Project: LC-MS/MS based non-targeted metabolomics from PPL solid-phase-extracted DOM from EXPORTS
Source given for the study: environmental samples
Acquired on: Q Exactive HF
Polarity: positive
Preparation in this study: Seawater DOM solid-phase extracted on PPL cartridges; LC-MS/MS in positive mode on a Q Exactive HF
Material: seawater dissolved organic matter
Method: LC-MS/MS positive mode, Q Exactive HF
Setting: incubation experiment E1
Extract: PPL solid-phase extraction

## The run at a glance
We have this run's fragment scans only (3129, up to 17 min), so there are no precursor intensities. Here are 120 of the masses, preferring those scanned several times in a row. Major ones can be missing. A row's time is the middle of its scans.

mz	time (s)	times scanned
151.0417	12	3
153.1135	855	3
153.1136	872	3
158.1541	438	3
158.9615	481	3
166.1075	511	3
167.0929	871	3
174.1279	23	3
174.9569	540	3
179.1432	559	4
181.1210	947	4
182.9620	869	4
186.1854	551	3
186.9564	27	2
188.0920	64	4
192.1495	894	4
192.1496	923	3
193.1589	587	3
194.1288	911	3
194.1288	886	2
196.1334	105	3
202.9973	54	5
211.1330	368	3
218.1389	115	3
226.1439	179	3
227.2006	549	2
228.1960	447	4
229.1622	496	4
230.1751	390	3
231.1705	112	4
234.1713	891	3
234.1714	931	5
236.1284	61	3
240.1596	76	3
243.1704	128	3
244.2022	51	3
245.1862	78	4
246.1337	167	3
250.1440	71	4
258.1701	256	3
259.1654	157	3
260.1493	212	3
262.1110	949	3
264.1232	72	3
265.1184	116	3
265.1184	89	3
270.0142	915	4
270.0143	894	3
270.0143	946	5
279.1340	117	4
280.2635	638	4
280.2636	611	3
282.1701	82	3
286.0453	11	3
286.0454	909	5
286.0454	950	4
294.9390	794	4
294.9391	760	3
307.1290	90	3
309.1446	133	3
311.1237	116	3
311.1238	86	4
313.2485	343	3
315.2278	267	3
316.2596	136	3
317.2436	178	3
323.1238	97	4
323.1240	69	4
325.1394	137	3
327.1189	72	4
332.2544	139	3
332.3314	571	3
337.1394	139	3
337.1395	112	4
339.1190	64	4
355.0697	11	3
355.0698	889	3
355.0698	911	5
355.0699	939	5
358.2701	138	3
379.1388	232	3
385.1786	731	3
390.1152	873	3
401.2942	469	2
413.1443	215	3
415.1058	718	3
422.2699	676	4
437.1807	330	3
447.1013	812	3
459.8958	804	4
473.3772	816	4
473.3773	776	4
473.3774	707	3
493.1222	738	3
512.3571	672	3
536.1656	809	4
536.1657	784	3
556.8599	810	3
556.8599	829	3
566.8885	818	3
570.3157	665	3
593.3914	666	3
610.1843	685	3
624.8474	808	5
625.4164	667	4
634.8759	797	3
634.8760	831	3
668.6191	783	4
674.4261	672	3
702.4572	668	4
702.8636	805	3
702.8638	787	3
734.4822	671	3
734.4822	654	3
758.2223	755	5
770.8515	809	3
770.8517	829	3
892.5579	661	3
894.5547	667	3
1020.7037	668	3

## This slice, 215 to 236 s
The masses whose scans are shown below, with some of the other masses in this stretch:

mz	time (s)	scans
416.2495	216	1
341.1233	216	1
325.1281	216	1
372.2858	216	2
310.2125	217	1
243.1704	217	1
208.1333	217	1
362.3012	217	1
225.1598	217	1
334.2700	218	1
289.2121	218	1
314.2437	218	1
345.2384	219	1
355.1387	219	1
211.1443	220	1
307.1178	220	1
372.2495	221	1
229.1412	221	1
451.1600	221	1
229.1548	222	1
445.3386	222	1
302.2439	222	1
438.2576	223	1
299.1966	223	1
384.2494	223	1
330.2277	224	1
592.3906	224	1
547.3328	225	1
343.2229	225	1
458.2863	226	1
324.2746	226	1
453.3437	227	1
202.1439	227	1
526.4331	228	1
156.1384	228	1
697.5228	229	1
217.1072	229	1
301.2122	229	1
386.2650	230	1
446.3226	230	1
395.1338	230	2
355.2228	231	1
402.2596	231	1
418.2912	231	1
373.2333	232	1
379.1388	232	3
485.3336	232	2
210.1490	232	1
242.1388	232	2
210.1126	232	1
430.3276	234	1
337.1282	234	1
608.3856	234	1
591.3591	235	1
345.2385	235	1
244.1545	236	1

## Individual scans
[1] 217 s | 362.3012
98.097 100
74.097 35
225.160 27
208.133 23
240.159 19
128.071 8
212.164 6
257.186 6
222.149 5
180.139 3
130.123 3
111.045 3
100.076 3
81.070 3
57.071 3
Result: By mass alone: 128.071 C6H10NO2+, 98.097 C6H12N+, 74.097 C4H12N+. Tentative formulas, best first: C18H40N3O4+ 0.32.

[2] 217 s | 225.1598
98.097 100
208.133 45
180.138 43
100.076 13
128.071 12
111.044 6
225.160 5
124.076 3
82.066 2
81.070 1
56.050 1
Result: [M+H]+ of C12H20N2O2; best candidate, uncertain: N',N'-bis(prop-2-enyl)hexanediamide, C=CCN(CC=C)C(=O)CCCCC(N)=O. Estimated probability 0.59.
Candidates for C12H20N2O2 [M+H]+, with the chance of each: N',N'-bis(prop-2-enyl)hexanediamide, C=CCN(CC=C)C(=O)CCCCC(N)=O: 0.59; 6-(7-azabicyclo[4.1.0]heptan-7-yl)-6-oxohexanamide, NC(=O)CCCCC(=O)N1C2CCCCC21: 0.04; something else: 0.37
Peak formulas, by exact mass: m/z 98.097 C6H12N+; m/z 100.076 C5H10NO+; m/z 111.044 C6H7O2+; m/z 128.071 C6H10NO2+ (C6H11N lost); m/z 180.138 C11H18NO+ (CH3NO lost); m/z 208.133 C12H18NO2+ (NH3 lost); m/z 225.160 C12H21N2O2+ precursor

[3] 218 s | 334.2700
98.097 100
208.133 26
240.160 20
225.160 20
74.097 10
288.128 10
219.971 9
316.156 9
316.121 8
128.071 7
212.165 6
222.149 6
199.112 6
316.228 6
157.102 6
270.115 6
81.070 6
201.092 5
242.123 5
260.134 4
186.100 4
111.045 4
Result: By mass alone: 128.071 C6H10NO2+, 98.097 C6H12N+, 81.070 C6H9+, 74.097 C4H12N+.

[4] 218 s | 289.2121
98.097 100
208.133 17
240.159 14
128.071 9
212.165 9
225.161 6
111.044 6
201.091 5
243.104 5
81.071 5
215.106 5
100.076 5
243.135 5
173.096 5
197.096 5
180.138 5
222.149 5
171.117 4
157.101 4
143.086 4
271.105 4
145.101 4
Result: By mass alone: 128.071 C6H10NO2+, 111.044 C6H7O2+, 100.076 C5H10NO+, 98.097 C6H12N+, 81.071 C6H9+. Tentative formulas, best first: C14H29N2O4+ 0.27.

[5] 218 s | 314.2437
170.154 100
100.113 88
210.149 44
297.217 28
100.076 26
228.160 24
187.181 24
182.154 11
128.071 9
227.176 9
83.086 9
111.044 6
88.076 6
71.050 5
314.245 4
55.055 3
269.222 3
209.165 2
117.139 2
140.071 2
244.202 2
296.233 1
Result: Likely formula C16H31N3O3 ([M+H]+, ion C16H32N3O3+). Estimated probability 0.92. Class: Fatty Acyls.
Peak formulas, by exact mass: m/z 71.050 C4H7O+; m/z 83.086 C6H11+; m/z 88.076 C4H10NO+; m/z 100.076 C5H10NO+; m/z 100.113 C6H14N+; m/z 111.044 C6H7O2+; m/z 128.071 C6H10NO2+; m/z 170.154 C10H20NO+; m/z 182.154 C11H20NO+; m/z 187.181 C10H23N2O+; m/z 210.149 C12H20NO2+; m/z 227.176 C12H23N2O2+ (C4H9NO lost); m/z 228.160 C12H22NO3+ (C4H10N2 lost); m/z 297.217 C16H29N2O3+ (NH3 lost); m/z 314.245 C16H32N3O3+ precursor

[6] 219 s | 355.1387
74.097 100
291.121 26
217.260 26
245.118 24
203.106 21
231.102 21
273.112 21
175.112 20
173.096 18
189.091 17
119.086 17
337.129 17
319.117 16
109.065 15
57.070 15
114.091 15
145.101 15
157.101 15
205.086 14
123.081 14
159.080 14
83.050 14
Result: Likely formula C17H22O8 ([M+H]+, ion C17H23O8+). Estimated probability 0.94.
Peak formulas, by exact mass: m/z 57.070 C4H9+; m/z 83.050 C5H7O+; m/z 109.065 C7H9O+; m/z 119.086 C9H11+; m/z 123.081 C8H11O+; m/z 145.101 C11H13+; m/z 157.101 C12H13+; m/z 159.080 C11H11O+; m/z 173.096 C12H13O+; m/z 175.112 C12H15O+; m/z 189.091 C12H13O2+; m/z 205.086 C12H13O3+; m/z 231.102 C14H15O3+; m/z 245.118 C15H17O3+; m/z 337.129 C17H21O7+ (H2O lost)

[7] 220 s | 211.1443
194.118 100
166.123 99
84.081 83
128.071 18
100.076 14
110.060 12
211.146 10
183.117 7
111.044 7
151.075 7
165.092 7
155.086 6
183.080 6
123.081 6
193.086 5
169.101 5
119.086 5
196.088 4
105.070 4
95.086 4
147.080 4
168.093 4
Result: Likely formula C11H18N2O2 ([M+H]+, ion C11H19N2O2+). Estimated probability 0.71.
Peak formulas, by exact mass: m/z 84.081 C5H10N+; m/z 95.086 C7H11+; m/z 100.076 C5H10NO+; m/z 105.070 C8H9+; m/z 110.060 C6H8NO+; m/z 111.044 C6H7O2+; m/z 119.086 C9H11+ (C2H8N2O2 lost); m/z 123.081 C8H11O+ (C3H8N2O lost); m/z 128.071 C6H10NO2+ (C5H9N lost); m/z 147.080 C10H11O+; m/z 165.092 C10H13O2+ (CH6N2 lost); m/z 166.123 C10H16NO+ (CH3NO lost); m/z 194.118 C11H16NO2+ (NH3 lost); m/z 211.146 C11H19N2O2+ precursor

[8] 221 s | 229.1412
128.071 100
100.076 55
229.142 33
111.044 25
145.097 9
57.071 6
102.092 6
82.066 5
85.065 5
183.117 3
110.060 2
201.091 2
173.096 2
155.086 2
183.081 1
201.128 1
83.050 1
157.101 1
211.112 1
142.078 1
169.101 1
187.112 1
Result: By mass alone: 82.066 C5H8N+.

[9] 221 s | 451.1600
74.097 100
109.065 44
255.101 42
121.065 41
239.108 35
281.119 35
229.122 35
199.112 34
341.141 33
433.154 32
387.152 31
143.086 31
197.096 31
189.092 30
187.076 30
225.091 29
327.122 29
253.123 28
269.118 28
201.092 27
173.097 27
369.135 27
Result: Ion formula probably C22H27O10+. Estimated probability 0.65.
Peak formulas, by exact mass: m/z 109.065 C7H9O+; m/z 121.065 C8H9O+; m/z 143.086 C11H11+; m/z 173.097 C12H13O+; m/z 187.076 C12H11O2+; m/z 189.092 C12H13O2+; m/z 197.096 C14H13O+; m/z 199.112 C14H15O+; m/z 201.092 C13H13O2+; m/z 225.091 C15H13O2+; m/z 229.122 C15H17O2+; m/z 239.108 C16H15O2+; m/z 253.123 C17H17O2+; m/z 269.118 C17H17O3+; m/z 281.119 C18H17O3+; m/z 369.135 C21H21O6+

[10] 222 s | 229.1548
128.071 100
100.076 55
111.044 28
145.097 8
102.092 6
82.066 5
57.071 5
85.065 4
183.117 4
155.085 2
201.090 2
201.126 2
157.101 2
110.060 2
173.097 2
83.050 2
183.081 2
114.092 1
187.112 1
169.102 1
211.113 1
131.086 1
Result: Likely formula C11H20N2O3 ([M+H]+, ion C11H21N2O3+). Estimated probability 0.85.
Peak formulas, by exact mass: m/z 57.071 C4H9+; m/z 82.066 C5H8N+; m/z 85.065 C5H9O+; m/z 100.076 C5H10NO+; m/z 102.092 C5H12NO+; m/z 111.044 C6H7O2+; m/z 128.071 C6H10NO2+; m/z 145.097 C6H13N2O2+ (C5H8O lost)

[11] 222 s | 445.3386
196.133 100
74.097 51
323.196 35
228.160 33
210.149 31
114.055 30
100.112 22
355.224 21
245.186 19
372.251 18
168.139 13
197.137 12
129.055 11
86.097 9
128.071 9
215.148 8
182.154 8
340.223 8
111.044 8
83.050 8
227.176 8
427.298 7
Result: By mass alone: 168.139 C10H18NO+, 129.055 C6H9O3+, 128.071 C6H10NO2+, 114.055 C5H8NO2+, 111.044 C6H7O2+, 100.112 C6H14N+, 86.097 C5H12N+, 74.097 C4H12N+.

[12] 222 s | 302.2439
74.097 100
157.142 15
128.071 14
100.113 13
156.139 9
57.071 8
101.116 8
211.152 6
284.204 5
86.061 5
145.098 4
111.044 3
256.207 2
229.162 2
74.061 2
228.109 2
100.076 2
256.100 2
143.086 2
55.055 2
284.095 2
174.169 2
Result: By mass alone: 156.139 C9H18NO+, 128.071 C6H10NO2+, 100.113 C6H14N+, 74.097 C4H12N+. Tentative formulas, best first: C15H32N3O3+ 0.41.

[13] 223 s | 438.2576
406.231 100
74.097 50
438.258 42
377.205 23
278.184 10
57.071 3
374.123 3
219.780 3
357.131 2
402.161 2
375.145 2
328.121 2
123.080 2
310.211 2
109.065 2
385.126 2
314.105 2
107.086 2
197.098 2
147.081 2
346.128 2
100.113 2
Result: By mass alone: 74.097 C4H12N+.

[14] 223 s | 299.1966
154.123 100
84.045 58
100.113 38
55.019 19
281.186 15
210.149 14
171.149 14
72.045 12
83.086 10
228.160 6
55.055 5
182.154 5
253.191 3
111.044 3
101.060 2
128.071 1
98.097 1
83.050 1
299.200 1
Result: Likely formula C15H26N2O4 ([M+H]+, ion C15H27N2O4+). Estimated probability 0.84.
Peak formulas, by exact mass: m/z 55.019 C3H3O+; m/z 55.055 C4H7+; m/z 72.045 C3H6NO+; m/z 83.086 C6H11+; m/z 84.045 C4H6NO+; m/z 100.113 C6H14N+; m/z 154.123 C9H16NO+; m/z 171.149 C9H19N2O+; m/z 182.154 C11H20NO+; m/z 210.149 C12H20NO2+ (C3H7NO2 lost); m/z 228.160 C12H22NO3+ (C3H5NO lost); m/z 281.186 C15H25N2O3+ (H2O lost); m/z 299.200 C15H27N2O4+ precursor

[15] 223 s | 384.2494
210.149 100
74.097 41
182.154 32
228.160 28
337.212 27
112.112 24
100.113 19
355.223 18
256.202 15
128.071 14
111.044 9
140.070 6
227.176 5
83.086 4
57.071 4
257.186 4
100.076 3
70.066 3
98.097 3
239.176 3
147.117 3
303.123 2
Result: Ion formula probably C19H34N3O5+. Estimated probability 0.88.
Peak formulas, by exact mass: m/z 74.097 C4H12N+; m/z 83.086 C6H11+; m/z 100.113 C6H14N+; m/z 111.044 C6H7O2+; m/z 112.112 C7H14N+; m/z 128.071 C6H10NO2+; m/z 182.154 C11H20NO+; m/z 210.149 C12H20NO2+; m/z 227.176 C12H23N2O2+; m/z 228.160 C12H22NO3+; m/z 256.202 C13H26N3O2+

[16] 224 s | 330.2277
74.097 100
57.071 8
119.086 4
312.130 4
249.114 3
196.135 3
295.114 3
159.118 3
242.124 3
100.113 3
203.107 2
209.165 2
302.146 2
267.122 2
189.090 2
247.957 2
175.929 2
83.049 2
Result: Ion formula probably C17H32NO5+. Estimated probability 0.53.
Peak formulas, by exact mass: m/z 57.071 C4H9+; m/z 74.097 C4H12N+

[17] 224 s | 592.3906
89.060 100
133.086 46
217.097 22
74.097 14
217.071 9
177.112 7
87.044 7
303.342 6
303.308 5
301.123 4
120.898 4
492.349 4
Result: Likely formula C26H54O13 ([M+NH4]+, ion C26H58NO13+). Estimated probability 0.79. Class: Organooxygen compounds.
Candidates for C26H54O13 [M+NH4]+, with the chance of each: CCOCCOCCOCCOCCOCCOCCOCCOCCOCCOCCOCCOCCO: 0.16; OCCOCCOCCOCCOCCOCCCCOCCOCCOCCOCCOCCOCCO: 0.09; something else: 0.75
Peak formulas, by exact mass: m/z 87.044 C4H7O2+; m/z 89.060 C4H9O2+; m/z 133.086 C6H13O3+; m/z 217.071 C9H13O6+

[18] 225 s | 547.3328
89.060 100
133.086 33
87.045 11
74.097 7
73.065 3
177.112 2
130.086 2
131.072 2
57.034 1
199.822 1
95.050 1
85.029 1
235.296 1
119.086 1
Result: [M+H]+ of C24H50O13, probably dodecaethylene glycol, OCCOCCOCCOCCOCCOCCOCCOCCOCCOCCOCCOCCO. Estimated probability 0.83. Class: Organooxygen compounds.
Candidates for C24H50O13 [M+H]+, with the chance of each: dodecaethylene glycol, OCCOCCOCCOCCOCCOCCOCCOCCOCCOCCOCCOCCO: 0.83; something else: 0.17
Peak formulas, by exact mass: m/z 87.045 C4H7O2+; m/z 89.060 C4H9O2+ from *CCOCCO; m/z 133.086 C6H13O3+ from *CCOCCOCCO

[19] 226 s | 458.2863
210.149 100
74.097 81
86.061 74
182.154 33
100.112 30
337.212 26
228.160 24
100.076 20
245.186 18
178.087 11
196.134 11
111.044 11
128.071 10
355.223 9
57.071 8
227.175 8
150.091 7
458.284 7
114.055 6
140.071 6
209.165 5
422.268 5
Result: Likely formula C22H39N3O7 ([M+H]+, ion C22H40N3O7+). This scan alone may not settle the call. Estimated probability 0.80.
Peak formulas, by exact mass: m/z 57.071 C4H9+; m/z 74.097 C4H12N+; m/z 86.061 C4H8NO+; m/z 100.076 C5H10NO+; m/z 100.112 C6H14N+; m/z 111.044 C6H7O2+; m/z 114.055 C5H8NO2+; m/z 128.071 C6H10NO2+; m/z 140.071 C7H10NO2+; m/z 150.091 C9H12NO+; m/z 178.087 C10H12NO2+; m/z 182.154 C11H20NO+; m/z 196.134 C11H18NO2+; m/z 209.165 C12H21N2O+; m/z 210.149 C12H20NO2+; m/z 228.160 C12H22NO3+; m/z 245.186 C12H25N2O3+; m/z 422.268 C22H36N3O5+ (2 H2O lost); m/z 458.284 C22H40N3O7+ precursor

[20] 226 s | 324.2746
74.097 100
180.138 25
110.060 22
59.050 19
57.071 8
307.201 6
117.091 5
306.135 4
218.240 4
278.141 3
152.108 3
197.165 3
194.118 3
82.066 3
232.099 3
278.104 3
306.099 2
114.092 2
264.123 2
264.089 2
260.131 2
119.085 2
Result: Ion formula probably C16H38NO5+. Estimated probability 0.65.
Peak formulas, by exact mass: m/z 57.071 C4H9+; m/z 59.050 C3H7O+; m/z 117.091 C6H13O2+

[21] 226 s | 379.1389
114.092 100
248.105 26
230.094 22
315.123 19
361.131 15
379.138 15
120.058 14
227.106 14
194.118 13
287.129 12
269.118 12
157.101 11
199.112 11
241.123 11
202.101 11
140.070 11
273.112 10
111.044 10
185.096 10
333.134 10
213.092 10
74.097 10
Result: Likely formula C19H22O8 ([M+H]+, ion C19H23O8+).

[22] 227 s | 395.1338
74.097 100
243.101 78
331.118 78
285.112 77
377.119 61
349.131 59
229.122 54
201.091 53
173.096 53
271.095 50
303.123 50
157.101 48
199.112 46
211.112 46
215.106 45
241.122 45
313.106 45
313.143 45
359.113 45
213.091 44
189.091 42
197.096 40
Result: Likely formula C19H22O9 ([M+H]+, ion C19H23O9+).

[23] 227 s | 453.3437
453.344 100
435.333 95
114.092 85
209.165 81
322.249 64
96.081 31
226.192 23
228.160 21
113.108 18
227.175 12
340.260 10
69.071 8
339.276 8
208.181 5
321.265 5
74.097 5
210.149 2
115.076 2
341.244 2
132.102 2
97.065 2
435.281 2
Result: Ion formula C24H45N4O4+; adduct and structure open. Estimated probability 0.99. Class: Lactams.
Peak formulas, by exact mass: m/z 69.071 C5H9+; m/z 74.097 C4H12N+; m/z 96.081 C6H10N+; m/z 113.108 C6H13N2+; m/z 114.092 C6H12NO+; m/z 208.181 C12H22N3+; m/z 209.165 C12H21N2O+; m/z 226.192 C12H24N3O+; m/z 227.175 C12H23N2O2+; m/z 228.160 C12H22NO3+; m/z 321.265 C18H33N4O+; m/z 339.276 C18H35N4O2+; m/z 453.344 C24H45N4O4+ precursor

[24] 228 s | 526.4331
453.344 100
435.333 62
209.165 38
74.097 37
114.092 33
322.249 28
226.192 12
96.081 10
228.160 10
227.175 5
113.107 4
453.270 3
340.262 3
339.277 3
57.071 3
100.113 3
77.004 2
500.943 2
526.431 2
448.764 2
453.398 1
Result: By mass alone: 114.092 C6H12NO+, 96.081 C6H10N+, 74.097 C4H12N+.

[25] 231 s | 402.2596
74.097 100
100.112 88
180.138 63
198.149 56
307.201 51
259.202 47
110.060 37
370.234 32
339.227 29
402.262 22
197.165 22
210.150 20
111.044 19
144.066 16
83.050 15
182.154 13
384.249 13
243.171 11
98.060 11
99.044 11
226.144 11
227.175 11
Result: Ion formula probably C19H36N3O6+. Estimated probability 0.53.
Peak formulas, by exact mass: m/z 74.097 C4H12N+; m/z 83.050 C5H7O+; m/z 98.060 C5H8NO+; m/z 99.044 C5H7O2+; m/z 100.112 C6H14N+; m/z 110.060 C6H8NO+; m/z 111.044 C6H7O2+; m/z 144.066 C6H10NO3+; m/z 180.138 C11H18NO+; m/z 182.154 C11H20NO+; m/z 197.165 C11H21N2O+; m/z 198.149 C11H20NO2+; m/z 210.150 C12H20NO2+; m/z 226.144 C12H20NO3+; m/z 227.175 C12H23N2O2+; m/z 243.171 C12H23N2O3+; m/z 259.202 C13H27N2O3+; m/z 402.262 C19H36N3O6+ precursor

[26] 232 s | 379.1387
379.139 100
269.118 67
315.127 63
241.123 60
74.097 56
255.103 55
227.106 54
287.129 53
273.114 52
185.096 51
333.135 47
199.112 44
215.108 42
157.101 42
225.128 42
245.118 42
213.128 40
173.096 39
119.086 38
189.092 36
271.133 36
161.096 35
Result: Likely formula C19H22O8 ([M+H]+, ion C19H23O8+). Estimated probability 0.93.
Peak formulas, by exact mass: m/z 119.086 C9H11+; m/z 157.101 C12H13+; m/z 161.096 C11H13O+; m/z 173.096 C12H13O+; m/z 185.096 C13H13O+; m/z 189.092 C12H13O2+; m/z 199.112 C14H15O+; m/z 213.128 C15H17O+; m/z 215.108 C14H15O2+; m/z 225.128 C16H17O+; m/z 241.123 C16H17O2+; m/z 245.118 C15H17O3+; m/z 255.103 C16H15O3+; m/z 269.118 C17H17O3+; m/z 271.133 C17H19O3+; m/z 273.114 C16H17O4+; m/z 287.129 C17H19O4+ (C2H4O4 lost); m/z 333.135 C18H21O6+ (CH2O2 lost); m/z 379.139 C19H23O8+ precursor

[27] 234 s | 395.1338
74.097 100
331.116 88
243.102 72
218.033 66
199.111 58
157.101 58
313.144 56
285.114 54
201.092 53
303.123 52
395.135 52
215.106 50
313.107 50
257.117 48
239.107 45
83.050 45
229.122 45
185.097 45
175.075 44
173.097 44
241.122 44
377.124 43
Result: Ion formula C19H23O9+; adduct and structure open. Possibly formed in the source. Estimated probability 0.95.
Peak formulas, by exact mass: m/z 83.050 C5H7O+; m/z 157.101 C12H13+; m/z 173.097 C12H13O+; m/z 175.075 C11H11O2+; m/z 185.097 C13H13O+; m/z 201.092 C13H13O2+; m/z 239.107 C16H15O2+; m/z 241.122 C16H17O2+; m/z 243.102 C15H15O3+; m/z 257.117 C16H17O3+; m/z 285.114 C17H17O4+; m/z 303.123 C17H19O5+ (C2H4O4 lost); m/z 377.124 C19H21O8+ (H2O lost); m/z 395.135 C19H23O9+ precursor

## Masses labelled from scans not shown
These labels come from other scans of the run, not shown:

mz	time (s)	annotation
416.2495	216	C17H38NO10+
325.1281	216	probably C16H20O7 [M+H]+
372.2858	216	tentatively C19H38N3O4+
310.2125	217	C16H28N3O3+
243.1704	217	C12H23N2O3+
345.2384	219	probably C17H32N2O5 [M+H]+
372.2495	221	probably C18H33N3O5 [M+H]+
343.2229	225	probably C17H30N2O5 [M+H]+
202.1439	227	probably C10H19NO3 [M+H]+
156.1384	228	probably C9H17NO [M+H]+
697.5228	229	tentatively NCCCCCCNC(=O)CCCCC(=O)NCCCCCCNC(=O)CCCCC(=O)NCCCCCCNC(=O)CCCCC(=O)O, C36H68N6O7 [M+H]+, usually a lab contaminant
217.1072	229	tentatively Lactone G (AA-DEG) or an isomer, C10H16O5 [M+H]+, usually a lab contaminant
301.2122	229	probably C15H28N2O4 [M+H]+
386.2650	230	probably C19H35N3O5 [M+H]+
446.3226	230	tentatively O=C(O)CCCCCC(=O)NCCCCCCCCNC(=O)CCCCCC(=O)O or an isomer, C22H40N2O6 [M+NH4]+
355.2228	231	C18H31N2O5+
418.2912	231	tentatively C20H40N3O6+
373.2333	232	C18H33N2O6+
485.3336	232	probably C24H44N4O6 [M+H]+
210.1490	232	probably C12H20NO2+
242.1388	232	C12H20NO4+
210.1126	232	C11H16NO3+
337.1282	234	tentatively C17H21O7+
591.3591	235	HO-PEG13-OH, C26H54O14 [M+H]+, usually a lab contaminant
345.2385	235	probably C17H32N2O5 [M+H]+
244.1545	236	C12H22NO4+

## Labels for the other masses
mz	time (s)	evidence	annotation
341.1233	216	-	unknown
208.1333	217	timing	probably [M+H-NH3]+ of the molecule that gives 225.1598 (tentatively N',N'-bis(prop-2-enyl)hexanediamide)
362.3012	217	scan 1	unknown
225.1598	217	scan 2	tentatively N',N'-bis(prop-2-enyl)hexanediamide, C12H20N2O2 [M+H]+
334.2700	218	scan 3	unknown
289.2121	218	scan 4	unknown
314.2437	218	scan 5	probably C16H31N3O3 [M+H]+
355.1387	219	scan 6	probably C17H22O8 [M+H]+
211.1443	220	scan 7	probably C11H18N2O2 [M+H]+
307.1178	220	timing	probably [M+H-H2O]+ of the molecule that gives 325.1281 (C16H20O7)
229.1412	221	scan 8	unknown
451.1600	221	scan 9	tentatively C22H27O10+
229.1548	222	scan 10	probably C11H20N2O3 [M+H]+
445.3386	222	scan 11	unknown
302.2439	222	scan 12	unknown
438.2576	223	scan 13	unknown
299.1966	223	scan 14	probably C15H26N2O4 [M+H]+
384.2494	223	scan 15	tentatively C19H34N3O5+
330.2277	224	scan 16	tentatively C17H32NO5+
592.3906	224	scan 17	probably C26H54O13 [M+NH4]+
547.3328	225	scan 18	likely dodecaethylene glycol, C24H50O13 [M+H]+, usually a lab contaminant
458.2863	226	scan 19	probably C22H39N3O7 [M+H]+
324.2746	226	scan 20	tentatively C16H38NO5+
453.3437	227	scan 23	C24H45N4O4+
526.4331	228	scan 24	unknown
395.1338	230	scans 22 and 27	probably C19H22O9 [M+H]+
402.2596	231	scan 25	tentatively C19H36N3O6+
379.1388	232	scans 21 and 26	probably C19H22O8 [M+H]+
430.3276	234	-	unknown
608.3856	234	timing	probably [M+NH4]+ of the molecule that gives 591.3591 (HO-PEG13-OH), usually a lab contaminant

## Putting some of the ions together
- At 216 s, 2 masses probably come from one molecule, C16H20O7: 325.1281 [M+H]+ and 307.1178 [M+H-H2O]+.
- At 217 s, 2 masses probably come from one molecule, tentatively N',N'-bis(prop-2-enyl)hexanediamide (C12H20N2O2): 225.1598 [M+H]+ and 208.1333 [M+H-NH3]+.
- At 235 s, 2 masses probably come from one molecule, HO-PEG13-OH (C26H54O14), usually a lab contaminant: 591.3591 [M+H]+ and 608.3856 [M+NH4]+.